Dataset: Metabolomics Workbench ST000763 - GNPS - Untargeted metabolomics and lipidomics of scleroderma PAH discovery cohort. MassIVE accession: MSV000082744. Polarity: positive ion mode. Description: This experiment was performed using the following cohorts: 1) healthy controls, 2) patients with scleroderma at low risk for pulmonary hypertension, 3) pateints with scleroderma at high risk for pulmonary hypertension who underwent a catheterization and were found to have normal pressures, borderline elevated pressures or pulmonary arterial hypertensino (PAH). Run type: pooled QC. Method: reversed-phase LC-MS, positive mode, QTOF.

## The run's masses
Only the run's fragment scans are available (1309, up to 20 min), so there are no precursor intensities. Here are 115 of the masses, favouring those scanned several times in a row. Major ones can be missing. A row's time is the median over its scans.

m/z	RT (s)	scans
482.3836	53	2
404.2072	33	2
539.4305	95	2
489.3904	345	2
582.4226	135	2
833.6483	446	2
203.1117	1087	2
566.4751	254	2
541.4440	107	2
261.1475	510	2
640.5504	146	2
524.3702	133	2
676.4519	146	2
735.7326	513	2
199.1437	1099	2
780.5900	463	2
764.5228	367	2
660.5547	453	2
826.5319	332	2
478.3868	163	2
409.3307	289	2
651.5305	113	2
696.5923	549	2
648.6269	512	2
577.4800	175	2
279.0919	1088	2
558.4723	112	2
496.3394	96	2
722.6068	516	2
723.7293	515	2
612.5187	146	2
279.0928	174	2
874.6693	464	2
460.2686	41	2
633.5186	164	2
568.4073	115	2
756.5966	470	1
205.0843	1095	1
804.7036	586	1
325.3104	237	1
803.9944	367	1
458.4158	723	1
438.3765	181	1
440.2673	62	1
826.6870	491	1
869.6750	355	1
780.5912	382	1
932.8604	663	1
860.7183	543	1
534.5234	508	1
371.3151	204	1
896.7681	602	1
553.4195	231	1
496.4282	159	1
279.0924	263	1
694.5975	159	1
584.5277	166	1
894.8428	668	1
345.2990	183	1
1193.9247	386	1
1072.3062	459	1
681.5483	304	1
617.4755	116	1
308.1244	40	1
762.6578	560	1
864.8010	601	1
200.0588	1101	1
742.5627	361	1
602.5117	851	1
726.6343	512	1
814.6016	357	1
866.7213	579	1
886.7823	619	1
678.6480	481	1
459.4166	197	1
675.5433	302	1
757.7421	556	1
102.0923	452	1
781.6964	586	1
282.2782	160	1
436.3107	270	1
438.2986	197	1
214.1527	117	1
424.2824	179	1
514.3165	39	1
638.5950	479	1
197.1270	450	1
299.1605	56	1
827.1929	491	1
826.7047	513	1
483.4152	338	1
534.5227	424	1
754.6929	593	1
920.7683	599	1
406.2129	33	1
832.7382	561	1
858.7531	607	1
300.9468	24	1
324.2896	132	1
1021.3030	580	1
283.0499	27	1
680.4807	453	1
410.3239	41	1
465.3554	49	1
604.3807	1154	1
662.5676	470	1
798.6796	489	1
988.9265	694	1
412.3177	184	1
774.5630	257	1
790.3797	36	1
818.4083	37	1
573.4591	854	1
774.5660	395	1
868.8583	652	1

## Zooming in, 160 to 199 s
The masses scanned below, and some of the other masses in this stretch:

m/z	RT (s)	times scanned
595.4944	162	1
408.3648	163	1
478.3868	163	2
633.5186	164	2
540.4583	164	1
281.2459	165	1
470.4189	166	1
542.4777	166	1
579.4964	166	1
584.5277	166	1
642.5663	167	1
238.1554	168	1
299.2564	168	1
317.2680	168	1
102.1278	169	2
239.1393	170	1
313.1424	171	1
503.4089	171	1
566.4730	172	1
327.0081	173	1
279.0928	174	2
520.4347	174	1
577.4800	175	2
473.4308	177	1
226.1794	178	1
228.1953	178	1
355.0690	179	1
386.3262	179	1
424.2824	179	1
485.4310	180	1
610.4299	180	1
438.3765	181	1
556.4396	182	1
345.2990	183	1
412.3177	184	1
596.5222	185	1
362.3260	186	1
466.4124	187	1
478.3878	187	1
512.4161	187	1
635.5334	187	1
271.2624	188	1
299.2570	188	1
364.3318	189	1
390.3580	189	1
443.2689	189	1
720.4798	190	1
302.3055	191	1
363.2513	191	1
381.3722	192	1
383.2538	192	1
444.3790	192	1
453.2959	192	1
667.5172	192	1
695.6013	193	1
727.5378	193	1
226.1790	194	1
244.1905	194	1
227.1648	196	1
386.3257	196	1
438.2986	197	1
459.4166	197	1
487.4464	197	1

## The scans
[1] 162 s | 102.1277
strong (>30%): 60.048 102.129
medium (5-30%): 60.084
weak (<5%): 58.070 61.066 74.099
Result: Best ion formula, uncertain: C6H16N+.

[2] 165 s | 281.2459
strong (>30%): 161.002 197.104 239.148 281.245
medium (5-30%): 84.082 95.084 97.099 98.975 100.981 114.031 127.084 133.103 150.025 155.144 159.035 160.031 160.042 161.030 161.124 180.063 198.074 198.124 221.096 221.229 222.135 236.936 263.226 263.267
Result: No formula scored well. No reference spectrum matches.

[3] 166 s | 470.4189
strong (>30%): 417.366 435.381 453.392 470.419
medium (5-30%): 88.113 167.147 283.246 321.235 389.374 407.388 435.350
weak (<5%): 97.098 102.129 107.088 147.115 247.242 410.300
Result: The ion is C28H56NO4+. Confidence 0.97. Class: Fatty Acyls. This scan alone may not settle the call.
Fragment ions:
  470.419 = precursor
  453.392 = C28H53O4+ (NH3 lost)
  435.381 = C28H51O3+ (H2O + NH3 lost)
  407.388 = C27H51O2+ (CH5NO2 lost)

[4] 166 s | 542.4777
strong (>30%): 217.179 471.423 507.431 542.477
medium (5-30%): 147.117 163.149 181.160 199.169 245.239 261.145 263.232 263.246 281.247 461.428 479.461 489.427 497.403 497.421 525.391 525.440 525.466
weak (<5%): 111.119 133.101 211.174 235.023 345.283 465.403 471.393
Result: Best ion formula, uncertain: C32H64NO5+. This scan alone may not settle the call.

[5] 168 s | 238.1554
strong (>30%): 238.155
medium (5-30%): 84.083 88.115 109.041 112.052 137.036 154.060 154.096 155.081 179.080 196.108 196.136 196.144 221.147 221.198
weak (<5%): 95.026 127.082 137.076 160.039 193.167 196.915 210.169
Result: Best ion formula, uncertain: C12H20N3O2+. This scan alone may not settle the call.

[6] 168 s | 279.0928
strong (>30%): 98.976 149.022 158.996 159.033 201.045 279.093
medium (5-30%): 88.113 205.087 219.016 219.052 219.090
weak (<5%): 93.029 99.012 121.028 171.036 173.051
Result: The ion is C18H16OP+. Much of the strong signal is not assigned to this ion.

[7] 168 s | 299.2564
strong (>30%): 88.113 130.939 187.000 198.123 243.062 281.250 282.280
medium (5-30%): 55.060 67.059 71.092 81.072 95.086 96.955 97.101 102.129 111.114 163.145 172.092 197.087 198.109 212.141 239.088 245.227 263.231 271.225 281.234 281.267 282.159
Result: Best ion formula, uncertain: C18H35O3+. This scan alone may not settle the call. Much of the strong signal is not assigned to this ion.

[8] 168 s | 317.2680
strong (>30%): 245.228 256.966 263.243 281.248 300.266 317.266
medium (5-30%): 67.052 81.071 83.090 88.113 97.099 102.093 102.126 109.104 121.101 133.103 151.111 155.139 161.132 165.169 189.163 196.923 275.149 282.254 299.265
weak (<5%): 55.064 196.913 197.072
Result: Tentatively 9,10-Dihydroxystearic acid, CCCCCCCCC(O)C(O)CCCCCCCC(=O)O or a related isomer (C18H36O4, [M+H]+). Confidence 0.62. Class: Fatty Acyls.
Fragment ions:
  317.266 = precursor
  281.248 = C18H33O2+ (2 H2O lost)
  245.228 = C18H29+
  161.132 = C12H17+
  121.101 = C9H13+
  81.071 = C6H9+
Ranked candidates for C18H36O4 [M+H]+:
  9,10-Dihydroxystearic acid, CCCCCCCCC(O)C(O)CCCCCCCC(=O)O, p=31%
  10,11-dihydroxy stearic acid, CCCCCCCC(O)C(O)CCCCCCCCC(=O)O, p=4%
  not listed, p=65%

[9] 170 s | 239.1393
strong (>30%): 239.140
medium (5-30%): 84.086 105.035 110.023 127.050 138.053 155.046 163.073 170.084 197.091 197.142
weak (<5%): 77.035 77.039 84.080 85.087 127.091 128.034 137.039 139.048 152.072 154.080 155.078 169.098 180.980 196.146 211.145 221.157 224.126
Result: Fragments with one fitting formula: 128.034 C5H6NO3+, 127.050 C5H7N2O2+, 110.023 C5H4NO2+, 84.080 C5H10N+. No formula scored well. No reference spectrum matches.

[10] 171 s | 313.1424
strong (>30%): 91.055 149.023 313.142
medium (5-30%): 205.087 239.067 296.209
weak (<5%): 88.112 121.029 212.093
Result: Likely Benzyl butyl phthalate, CCCCOC(=O)c1ccccc1C(=O)OCc1ccccc1 or a close isomer (C19H20O4, [M+H]+). Confidence 0.81. Class: Benzene and substituted derivatives.
Fragment ions:
  313.142 = precursor
  205.087 = C12H13O3+ (C7H8O lost)
  149.023 = C8H5O3+ (C11H16O lost)
  91.055 = C7H7+
Ranked candidates for C19H20O4 [M+H]+:
  Benzyl butyl phthalate, CCCCOC(=O)c1ccccc1C(=O)OCc1ccccc1, p=45%
  not listed, p=55%

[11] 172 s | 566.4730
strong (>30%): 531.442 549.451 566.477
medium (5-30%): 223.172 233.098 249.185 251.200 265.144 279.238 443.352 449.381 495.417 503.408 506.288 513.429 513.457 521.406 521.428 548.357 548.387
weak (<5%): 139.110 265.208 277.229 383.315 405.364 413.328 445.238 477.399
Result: Best ion formula, uncertain: C34H64NO5+. Confidence 0.66.
Fragment ions:
  566.477 = precursor
  549.451 = C34H61O5+ (NH3 lost)
  531.442 = C34H59O4+ (H2O + NH3 lost)
  513.429 = C34H57O3+ (2 H2O + NH3 lost)
  503.408 = C32H55O4+
  495.417 = C34H55O2+
  449.381 = C32H49O+
  413.328 = C24H45O5+ (C10H19N lost)
  265.144 = C15H21O4+
  251.200 = C16H27O2+
  249.185 = C16H25O2+

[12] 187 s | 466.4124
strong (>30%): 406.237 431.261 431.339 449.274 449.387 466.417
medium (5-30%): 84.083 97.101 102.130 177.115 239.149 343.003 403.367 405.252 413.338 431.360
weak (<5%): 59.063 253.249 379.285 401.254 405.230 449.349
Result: Precursor loses NH3 to 449.387. Fragments with one fitting formula: 97.101 C7H13+. No formula scored well. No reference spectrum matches.

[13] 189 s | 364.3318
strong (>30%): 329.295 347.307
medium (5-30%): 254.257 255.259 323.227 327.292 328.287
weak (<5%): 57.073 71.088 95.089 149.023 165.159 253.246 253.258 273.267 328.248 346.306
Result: Precursor loses NH3 to 347.307, H2O + NH3 to 329.295. Tentative formulas, best first: C22H42N3O+, score 0.93. The first would be C22H41N3O as [M+H]+. Under C22H42N3O+: peaks explained: 347.307 C22H39N2O+, 329.295 C22H37N2+. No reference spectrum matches.

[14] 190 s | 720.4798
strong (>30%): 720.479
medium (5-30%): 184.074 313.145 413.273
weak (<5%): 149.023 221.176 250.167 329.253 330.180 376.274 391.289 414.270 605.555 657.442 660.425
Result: Likely the lipid PS 31:1 (C37H70NO10P, [M+H]+). Confidence 0.73.
Fragment ions:
  720.479 = precursor
  391.289 = C27H37NO+•
  313.145 = C19H21O4+
  184.074 = C5H15NO4P+
  149.023 = C8H5O3+

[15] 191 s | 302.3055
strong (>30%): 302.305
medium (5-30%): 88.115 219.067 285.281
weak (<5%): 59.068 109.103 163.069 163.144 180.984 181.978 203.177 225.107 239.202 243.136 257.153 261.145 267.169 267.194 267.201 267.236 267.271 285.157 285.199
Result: Best ion formula, uncertain: C18H40NO2+.

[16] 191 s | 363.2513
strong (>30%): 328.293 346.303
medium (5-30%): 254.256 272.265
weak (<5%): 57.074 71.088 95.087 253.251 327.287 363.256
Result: Best ion formula, uncertain: C22H35O4+. Much of the strong signal is not assigned to this ion.

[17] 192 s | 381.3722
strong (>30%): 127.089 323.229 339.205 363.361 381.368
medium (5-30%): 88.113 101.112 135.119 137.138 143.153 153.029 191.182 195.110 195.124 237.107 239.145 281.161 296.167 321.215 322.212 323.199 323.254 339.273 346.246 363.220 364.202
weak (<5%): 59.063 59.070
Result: Best ion formula, uncertain: C25H49O2+. This scan alone may not settle the call.

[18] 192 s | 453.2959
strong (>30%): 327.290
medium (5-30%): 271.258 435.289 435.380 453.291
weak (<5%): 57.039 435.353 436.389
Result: Ion C22H46O7P+, likely [M+H]+ of C22H45O7P; structure open. Confidence 0.82.
Fragment ions:
  435.289 = C22H44O6P+ (H2O lost)
  327.290 = C20H39O3+ (C2H7O4P lost)
Ranked candidates for C22H45O7P [M+H]+:
  CCCCCCCCCCCCCCCCC(=O)OCC(O)COP(=O)(OC)OC (in silico), p=15%
  not listed, p=85%

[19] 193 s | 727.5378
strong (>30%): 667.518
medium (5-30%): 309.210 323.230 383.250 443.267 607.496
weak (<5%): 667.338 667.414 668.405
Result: Precursor loses C2H4O2 to 667.518. Tentative formulas, best first: C40H76N2O7P+, score 0.17. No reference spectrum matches.

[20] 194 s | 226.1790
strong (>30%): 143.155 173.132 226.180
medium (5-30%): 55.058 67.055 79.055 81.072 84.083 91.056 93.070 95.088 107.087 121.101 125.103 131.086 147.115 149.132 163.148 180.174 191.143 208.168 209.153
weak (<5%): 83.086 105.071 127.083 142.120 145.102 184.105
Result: The ion is C13H24NO2+. This scan alone may not settle the call.

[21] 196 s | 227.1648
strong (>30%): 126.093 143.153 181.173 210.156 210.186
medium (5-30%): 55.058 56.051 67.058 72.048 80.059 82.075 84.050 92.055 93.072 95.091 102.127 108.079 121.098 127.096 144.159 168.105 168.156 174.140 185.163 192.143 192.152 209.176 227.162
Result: Best ion formula, uncertain: C13H23O3+. This spectrum alone may not be enough to confirm it. Much of the strong signal is not assigned to this ion.

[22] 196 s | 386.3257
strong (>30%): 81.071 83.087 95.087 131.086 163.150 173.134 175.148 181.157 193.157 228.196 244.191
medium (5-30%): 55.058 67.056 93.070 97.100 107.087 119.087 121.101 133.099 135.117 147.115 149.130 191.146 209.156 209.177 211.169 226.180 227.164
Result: Fragments with one fitting formula: 135.117 C10H15+, 131.086 C10H11+, 121.101 C9H13+, 93.070 C7H9+. No formula scored well. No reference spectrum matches.

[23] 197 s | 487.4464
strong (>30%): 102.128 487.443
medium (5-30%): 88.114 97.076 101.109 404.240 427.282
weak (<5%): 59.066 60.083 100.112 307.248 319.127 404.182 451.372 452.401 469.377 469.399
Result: Fragments with one fitting formula: 102.128 C6H16N+, 97.076 C5H9N2+. Tentative formulas, best first: C28H59N2O4+, score 0.12. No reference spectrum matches.

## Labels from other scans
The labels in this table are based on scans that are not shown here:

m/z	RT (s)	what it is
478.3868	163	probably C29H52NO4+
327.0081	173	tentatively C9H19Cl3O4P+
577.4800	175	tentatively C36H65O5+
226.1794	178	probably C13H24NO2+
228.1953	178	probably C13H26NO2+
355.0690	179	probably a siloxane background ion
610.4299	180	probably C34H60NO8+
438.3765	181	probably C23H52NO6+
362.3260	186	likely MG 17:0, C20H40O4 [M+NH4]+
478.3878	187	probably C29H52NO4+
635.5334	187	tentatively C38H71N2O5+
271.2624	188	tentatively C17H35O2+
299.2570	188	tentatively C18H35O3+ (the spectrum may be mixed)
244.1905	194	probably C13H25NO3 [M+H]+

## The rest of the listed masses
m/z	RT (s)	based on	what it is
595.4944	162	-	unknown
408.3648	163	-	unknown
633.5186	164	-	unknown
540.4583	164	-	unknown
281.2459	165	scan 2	unknown
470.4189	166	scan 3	probably C28H56NO4+
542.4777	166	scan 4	tentatively C32H64NO5+
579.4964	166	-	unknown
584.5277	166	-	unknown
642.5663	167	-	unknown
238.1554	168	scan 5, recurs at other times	tentatively C12H20N3O2+ (perhaps background, or a peak's tail)
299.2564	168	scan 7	tentatively C18H35O3+ (the spectrum may be mixed)
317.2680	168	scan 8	tentatively 9,10-Dihydroxystearic acid or an isomer, C18H36O4 [M+H]+
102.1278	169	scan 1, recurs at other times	tentatively C6H16N+ (perhaps background, or a peak's tail)
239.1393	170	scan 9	unknown
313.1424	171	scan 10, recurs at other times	likely Benzyl butyl phthalate or an isomer, C19H20O4 [M+H]+, usually a lab contaminant (perhaps background, or a peak's tail)
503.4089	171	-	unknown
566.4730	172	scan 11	tentatively C34H64NO5+
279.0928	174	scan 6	probably C18H16OP+ (the spectrum may be mixed)
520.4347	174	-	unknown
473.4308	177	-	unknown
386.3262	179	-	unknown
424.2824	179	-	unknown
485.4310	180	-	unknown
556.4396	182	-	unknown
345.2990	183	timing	probably [M+H]+ of the molecule that gives 362.3260 (likely MG 17:0)
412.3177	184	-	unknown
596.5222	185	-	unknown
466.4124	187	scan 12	unknown
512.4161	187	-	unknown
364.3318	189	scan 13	unknown
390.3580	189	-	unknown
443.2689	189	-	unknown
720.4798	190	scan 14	likely PS 31:1, C37H70NO10P [M+H]+
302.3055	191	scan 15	tentatively C18H40NO2+
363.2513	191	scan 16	tentatively C22H35O4+ (the spectrum may be mixed)
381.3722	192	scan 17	tentatively C25H49O2+
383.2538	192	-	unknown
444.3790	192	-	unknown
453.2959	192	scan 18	probably C22H45O7P [M+H]+
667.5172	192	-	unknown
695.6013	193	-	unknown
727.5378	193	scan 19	unknown
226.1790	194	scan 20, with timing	probably [M+H-H2O]+ of the molecule that gives 244.1905 (C13H25NO3)
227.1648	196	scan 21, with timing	probably [M+H-NH3]+ of the molecule that gives 244.1905 (C13H25NO3)
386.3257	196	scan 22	unknown
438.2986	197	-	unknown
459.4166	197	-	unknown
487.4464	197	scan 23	unknown

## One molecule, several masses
- At 186 s, 2 masses probably come from one molecule, likely MG 17:0 (C20H40O4): 362.3260 [M+NH4]+ and 345.2990 [M+H]+.
- At 194 s, 3 masses probably come from one molecule, C13H25NO3: 244.1905 [M+H]+, 226.1790 [M+H-H2O]+ and 227.1648 [M+H-NH3]+.